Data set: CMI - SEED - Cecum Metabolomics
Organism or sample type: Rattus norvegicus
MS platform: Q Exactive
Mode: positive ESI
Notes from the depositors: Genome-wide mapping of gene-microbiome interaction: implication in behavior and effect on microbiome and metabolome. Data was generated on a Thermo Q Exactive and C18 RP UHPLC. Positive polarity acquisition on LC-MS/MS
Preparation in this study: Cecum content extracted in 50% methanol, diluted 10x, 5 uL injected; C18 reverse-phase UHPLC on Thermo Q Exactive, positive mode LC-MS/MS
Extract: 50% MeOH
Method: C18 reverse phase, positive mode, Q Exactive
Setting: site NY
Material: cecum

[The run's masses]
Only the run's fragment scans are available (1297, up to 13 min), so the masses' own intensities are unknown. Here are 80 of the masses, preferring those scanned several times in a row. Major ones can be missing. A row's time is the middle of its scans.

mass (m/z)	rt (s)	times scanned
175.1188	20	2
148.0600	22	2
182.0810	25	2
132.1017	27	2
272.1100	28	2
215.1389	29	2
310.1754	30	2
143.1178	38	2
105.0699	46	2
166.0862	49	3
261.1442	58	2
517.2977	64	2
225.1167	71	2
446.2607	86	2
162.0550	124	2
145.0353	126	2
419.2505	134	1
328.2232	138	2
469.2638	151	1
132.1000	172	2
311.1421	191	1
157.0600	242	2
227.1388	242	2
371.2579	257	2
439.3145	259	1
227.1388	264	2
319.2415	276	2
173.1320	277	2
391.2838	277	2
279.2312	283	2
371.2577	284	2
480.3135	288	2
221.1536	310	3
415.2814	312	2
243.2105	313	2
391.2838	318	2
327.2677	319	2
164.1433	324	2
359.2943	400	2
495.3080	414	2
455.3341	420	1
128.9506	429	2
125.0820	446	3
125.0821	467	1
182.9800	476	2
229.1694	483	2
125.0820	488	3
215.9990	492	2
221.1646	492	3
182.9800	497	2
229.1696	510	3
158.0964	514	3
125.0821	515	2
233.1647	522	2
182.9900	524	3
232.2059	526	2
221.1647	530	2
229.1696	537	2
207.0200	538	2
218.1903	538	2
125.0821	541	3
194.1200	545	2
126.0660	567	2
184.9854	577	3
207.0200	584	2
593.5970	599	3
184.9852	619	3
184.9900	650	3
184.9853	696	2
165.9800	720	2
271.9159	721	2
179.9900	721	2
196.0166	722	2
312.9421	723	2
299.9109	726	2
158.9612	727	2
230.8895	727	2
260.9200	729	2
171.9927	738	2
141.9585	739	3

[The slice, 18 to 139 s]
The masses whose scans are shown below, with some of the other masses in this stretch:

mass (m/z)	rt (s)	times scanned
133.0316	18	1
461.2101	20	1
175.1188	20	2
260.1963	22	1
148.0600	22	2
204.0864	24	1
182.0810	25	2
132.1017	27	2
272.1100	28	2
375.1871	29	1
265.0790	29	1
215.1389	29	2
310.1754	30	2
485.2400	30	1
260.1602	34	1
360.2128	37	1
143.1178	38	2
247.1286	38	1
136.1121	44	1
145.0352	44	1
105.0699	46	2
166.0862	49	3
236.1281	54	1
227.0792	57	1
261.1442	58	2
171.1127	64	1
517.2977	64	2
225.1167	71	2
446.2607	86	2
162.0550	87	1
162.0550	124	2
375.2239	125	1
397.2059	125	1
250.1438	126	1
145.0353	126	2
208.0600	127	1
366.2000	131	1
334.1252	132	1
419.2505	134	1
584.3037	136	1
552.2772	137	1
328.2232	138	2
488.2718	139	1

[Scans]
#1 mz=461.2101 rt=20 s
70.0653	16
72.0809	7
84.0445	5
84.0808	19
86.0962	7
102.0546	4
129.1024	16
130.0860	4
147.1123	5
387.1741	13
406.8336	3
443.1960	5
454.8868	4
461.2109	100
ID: Best ion formula, uncertain: C18H34N2NaO10+. This ion alone may not settle the call. (p = 0.55).
Assigned peaks: 70.0653: C4H8N+; 72.0809: C4H10N+; 84.0445: C4H6NO+; 84.0808: C5H10N+; 86.0962: C5H12N+; 102.0546: C4H8NO2+; 129.1024: C6H13N2O+; 130.0860: C6H12NO2+; 147.1123: C6H15N2O2+; 387.1741: C15H28N2NaO8+; 461.2109: precursor

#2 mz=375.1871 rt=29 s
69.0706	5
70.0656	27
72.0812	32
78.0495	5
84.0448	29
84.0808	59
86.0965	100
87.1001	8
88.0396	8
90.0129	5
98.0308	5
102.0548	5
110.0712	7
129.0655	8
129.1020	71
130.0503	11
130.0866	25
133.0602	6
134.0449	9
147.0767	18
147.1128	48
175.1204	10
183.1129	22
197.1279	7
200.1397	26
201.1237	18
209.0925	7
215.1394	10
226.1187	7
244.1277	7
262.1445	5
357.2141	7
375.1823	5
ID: [M+H]+ of C15H26N4O7; a weak lead is Asp-Leu-Gln, CC(C)CC(NC(=O)C(N)CC(=O)O)C(=O)NC(CCC(N)=O)C(=O)O or something close to it. (p = 0.51).
Assigned peaks: 69.0706: C5H9+; 70.0656: C4H8N+; 72.0812: C4H10N+; 84.0448: C4H6NO+; 84.0808: C5H10N+; 86.0965: C5H12N+; 88.0396: C3H6NO2+; 102.0548: C4H8NO2+; 110.0712: C5H8N3+; 129.0655: C5H9N2O2+; 129.1020: C6H13N2O+; 130.0503: C5H8NO3+; 130.0866: C6H12NO2+; 133.0602: C4H9N2O3+; 134.0449: C4H8NO4+; 147.0767: C5H11N2O3+; 147.1128: C6H15N2O2+; 183.1129: C9H15N2O2+; 197.1279: C10H17N2O2+; 200.1397: C9H18N3O2+; 201.1237: C9H17N2O3+; 209.0925: C10H13N2O3+; 215.1394: C10H19N2O3+; 226.1187: C10H16N3O3+

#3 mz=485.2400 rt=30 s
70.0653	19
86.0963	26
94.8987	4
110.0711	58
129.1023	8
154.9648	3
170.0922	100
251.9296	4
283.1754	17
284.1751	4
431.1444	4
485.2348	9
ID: Low-mass fragments fit 170.0922 C7H12N3O2+, 129.1023 C6H13N2O+, 110.0711 C5H8N3+, 86.0963 C5H12N+, 70.0653 C4H8N+.

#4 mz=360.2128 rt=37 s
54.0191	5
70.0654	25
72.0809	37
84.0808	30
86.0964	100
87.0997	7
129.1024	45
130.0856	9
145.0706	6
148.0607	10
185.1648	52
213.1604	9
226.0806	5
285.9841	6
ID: [M+H]+ of C16H29N3O6; a weak lead is Ile-Val-Glu, CCC(C)C(N)C(=O)NC(C(=O)NC(CCC(=O)O)C(=O)O)C(C)C or something close to it. (p = 0.50).
Assigned peaks: 70.0654: C4H8N+; 72.0809: C4H10N+; 84.0808: C5H10N+; 86.0964: C5H12N+; 129.1024: C6H13N2O+; 130.0856: C6H12NO2+; 148.0607: C5H10NO4+; 185.1648: C10H21N2O+; 213.1604: C11H21N2O2+

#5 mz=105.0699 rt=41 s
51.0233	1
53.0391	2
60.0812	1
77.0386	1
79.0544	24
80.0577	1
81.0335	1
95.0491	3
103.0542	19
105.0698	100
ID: The ion is C8H9+. (p = 1.00).
Assigned peaks: 53.0391: C4H5+; 79.0544: C6H7+; 105.0698: precursor

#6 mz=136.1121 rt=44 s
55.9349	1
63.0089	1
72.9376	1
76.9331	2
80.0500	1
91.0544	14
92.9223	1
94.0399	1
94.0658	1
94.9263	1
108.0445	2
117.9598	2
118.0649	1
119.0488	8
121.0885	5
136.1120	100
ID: The ion is C9H14N+. (p = 1.00).
Assigned peaks: 80.0500: C5H6N+; 91.0544: C7H7+; 94.0658: C6H8N+; 121.0885: C8H11N+•; 136.1120: precursor

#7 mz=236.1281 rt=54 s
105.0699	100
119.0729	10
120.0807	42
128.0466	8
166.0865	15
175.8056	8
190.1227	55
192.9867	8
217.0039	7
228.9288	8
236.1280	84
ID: Likely formula C13H17NO3 ([M+H]+, ion C13H18NO3+). (p = 0.95). Likely class: Carboxylic acids and derivatives.
Assigned peaks: 105.0699: C8H9+; 120.0807: C8H10N+; 166.0865: C9H12NO2+; 190.1227: C12H16NO+; 236.1280: precursor

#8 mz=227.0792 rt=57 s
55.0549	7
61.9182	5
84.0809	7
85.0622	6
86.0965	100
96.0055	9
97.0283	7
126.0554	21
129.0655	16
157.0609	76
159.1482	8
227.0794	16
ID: Best ion formula, uncertain: C11H12N2NaO2+. This ion alone may not settle the call.

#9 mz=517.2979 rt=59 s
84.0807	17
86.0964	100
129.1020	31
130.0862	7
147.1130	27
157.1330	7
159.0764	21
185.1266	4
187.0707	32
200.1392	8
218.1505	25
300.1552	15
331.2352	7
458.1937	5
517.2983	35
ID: [M+H]+ of C22H40N6O8; a weak lead is CC(C)CC(NC(=O)C(CC(=O)O)NC(=O)C(C)N)C(=O)NC(C)C(=O)NC(CCCCN)C(=O)O or something close to it. (p = 0.51).
Assigned peaks: 84.0807: C5H10N+; 86.0964: C5H12N+; 129.1020: C6H13N2O+; 130.0862: C6H12NO2+; 147.1130: C6H15N2O2+; 157.1330: C8H17N2O+; 159.0764: C6H11N2O3+; 187.0707: C7H11N2O4+; 200.1392: C9H18N3O2+; 218.1505: C9H20N3O3+; 300.1552: C13H22N3O5+; 517.2983: precursor

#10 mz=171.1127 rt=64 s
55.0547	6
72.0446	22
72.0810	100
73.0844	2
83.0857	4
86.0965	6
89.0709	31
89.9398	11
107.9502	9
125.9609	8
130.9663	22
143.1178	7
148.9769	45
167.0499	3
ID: Likely formula C8H14N2O2 ([M+H]+, ion C8H15N2O2+). (p = 0.71).
Candidates for C8H14N2O2 [M+H]+, with the chance of each: 2-methyl-5-propan-2-yl-2,5-dihydropyrazine-3,6-diol, CC1N=C(O)C(C(C)C)N=C1O: 6%; 3-(2-methylpropyl)piperazine-2,5-dione, CC(C)CC1NC(=O)CNC1=O: 4%; not listed: 90%
Assigned peaks: 55.0547: C4H7+; 72.0446: C3H6NO+; 72.0810: C4H10N+; 86.0965: C5H12N+; 89.0709: C3H9N2O+; 143.1178: C7H15N2O+

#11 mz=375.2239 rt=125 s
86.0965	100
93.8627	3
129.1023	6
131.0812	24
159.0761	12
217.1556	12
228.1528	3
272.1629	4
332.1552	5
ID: Low-mass fragments fit 159.0761 C6H11N2O3+, 131.0812 C5H11N2O2+, 129.1023 C6H13N2O+, 86.0965 C5H12N+.

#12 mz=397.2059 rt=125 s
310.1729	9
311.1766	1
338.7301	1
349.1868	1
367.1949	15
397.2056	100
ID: Best ion formula, uncertain: C16H30N4NaO6+. (p = 0.64).
Assigned peaks: 310.1729: C13H25N3NaO4+; 367.1949: C15H28N4NaO5+; 397.2056: precursor

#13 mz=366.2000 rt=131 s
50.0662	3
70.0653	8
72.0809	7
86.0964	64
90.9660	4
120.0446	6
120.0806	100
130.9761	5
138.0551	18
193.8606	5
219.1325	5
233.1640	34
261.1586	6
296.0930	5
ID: [M+H]+ of C18H27N3O5; a weak lead is Phe-Leu-Ser, CC(C)CC(NC(=O)C(N)Cc1ccccc1)C(=O)NC(CO)C(=O)O or something close to it. (p = 0.52). Likely class: Polypeptides.
Candidates for C18H27N3O5 [M+H]+, with the chance of each: Phe-Ile-Ser, CCC(C)C(NC(=O)C(N)Cc1ccccc1)C(=O)NC(CO)C(=O)O: 17%; Phe-Leu-Ser, CC(C)CC(NC(=O)C(N)Cc1ccccc1)C(=O)NC(CO)C(=O)O: 17%; Leu-Phe-Ser, CC(C)CC(N)C(=O)NC(Cc1ccccc1)C(=O)NC(CO)C(=O)O: 3%; not listed: 63%
Assigned peaks: 70.0653: C4H8N+; 72.0809: C4H10N+; 86.0964: C5H12N+; 120.0446: C7H6NO+; 120.0806: C8H10N+; 138.0551: C7H8NO2+; 233.1640: C14H21N2O+; 261.1586: C15H21N2O2+

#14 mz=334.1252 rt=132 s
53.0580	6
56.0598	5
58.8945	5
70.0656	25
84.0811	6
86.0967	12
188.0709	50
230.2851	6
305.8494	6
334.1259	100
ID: Best ion formula, uncertain: C15H21NNaO6+. (p = 0.50).
Assigned peaks: 70.0656: C4H8N+; 84.0811: C5H10N+; 86.0967: C5H12N+; 188.0709: C11H10NO2+; 334.1259: precursor

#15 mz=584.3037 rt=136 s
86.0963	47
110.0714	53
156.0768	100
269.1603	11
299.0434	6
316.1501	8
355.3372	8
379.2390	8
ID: Low-mass fragments fit 156.0768 C6H10N3O2+, 110.0714 C5H8N3+, 86.0963 C5H12N+. Candidate ion formulas, none certain: C25H42N7O9+, score 0.08.

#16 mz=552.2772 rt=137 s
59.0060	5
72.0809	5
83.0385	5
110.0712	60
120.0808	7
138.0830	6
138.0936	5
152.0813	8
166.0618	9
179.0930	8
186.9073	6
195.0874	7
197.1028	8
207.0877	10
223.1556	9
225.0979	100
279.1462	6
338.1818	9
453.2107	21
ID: Best ion formula, uncertain: C24H38N7O8+. (p = 0.81). Likely class: Polypeptides.
Assigned peaks: 72.0809: C4H10N+; 110.0712: C5H8N3+; 120.0808: C8H10N+; 152.0813: C7H10N3O+; 166.0618: C7H8N3O2+; 179.0930: C8H11N4O+; 195.0874: C8H11N4O2+; 197.1028: C8H13N4O2+; 207.0877: C9H11N4O2+; 223.1556: C11H19N4O+; 225.0979: C9H13N4O3+

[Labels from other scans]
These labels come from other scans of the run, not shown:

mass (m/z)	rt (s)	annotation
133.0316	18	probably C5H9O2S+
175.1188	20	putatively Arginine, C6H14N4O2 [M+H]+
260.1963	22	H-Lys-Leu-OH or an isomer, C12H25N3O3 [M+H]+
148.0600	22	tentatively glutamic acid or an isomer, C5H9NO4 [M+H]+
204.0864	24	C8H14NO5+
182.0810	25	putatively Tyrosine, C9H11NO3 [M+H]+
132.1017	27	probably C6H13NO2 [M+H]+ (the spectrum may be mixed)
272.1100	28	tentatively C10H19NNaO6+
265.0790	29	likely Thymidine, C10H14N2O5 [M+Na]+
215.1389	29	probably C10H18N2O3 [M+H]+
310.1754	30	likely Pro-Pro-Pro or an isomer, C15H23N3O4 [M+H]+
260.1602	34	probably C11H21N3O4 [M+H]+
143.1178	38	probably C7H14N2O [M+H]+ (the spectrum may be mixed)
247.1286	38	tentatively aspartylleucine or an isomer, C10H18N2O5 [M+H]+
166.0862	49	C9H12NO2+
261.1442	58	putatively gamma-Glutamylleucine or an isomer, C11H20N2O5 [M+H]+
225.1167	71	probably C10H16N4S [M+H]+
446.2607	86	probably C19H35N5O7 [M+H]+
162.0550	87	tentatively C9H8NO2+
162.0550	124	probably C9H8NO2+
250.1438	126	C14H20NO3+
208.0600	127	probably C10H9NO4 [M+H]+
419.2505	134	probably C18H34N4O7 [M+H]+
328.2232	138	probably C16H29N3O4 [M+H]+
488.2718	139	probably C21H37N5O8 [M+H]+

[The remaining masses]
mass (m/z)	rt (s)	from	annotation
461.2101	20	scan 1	tentatively C18H34N2NaO10+
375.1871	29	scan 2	tentatively Asp-Leu-Gln or an isomer, C15H26N4O7 [M+H]+
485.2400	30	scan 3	unknown
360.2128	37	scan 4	tentatively Ile-Val-Glu or an isomer, C16H29N3O6 [M+H]+
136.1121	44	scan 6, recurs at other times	C9H14N+ (perhaps background, or a peak's tail)
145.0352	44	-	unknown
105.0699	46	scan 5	C8H9+
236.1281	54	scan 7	probably C13H17NO3 [M+H]+
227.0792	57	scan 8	tentatively C11H12N2NaO2+
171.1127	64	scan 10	probably C8H14N2O2 [M+H]+
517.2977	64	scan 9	tentatively CC(C)CC(NC(=O)C(CC(=O)O)NC(=O)C(C)N)C(=O)NC(C)C(=O)NC(CCCCN)C(=O)O or an isomer, C22H40N6O8 [M+H]+
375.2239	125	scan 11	unknown
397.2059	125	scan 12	tentatively C16H30N4NaO6+
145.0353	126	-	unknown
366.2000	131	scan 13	tentatively Phe-Leu-Ser or an isomer, C18H27N3O5 [M+H]+
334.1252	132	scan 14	tentatively C15H21NNaO6+
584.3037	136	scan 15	unknown
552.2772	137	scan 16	tentatively C24H38N7O8+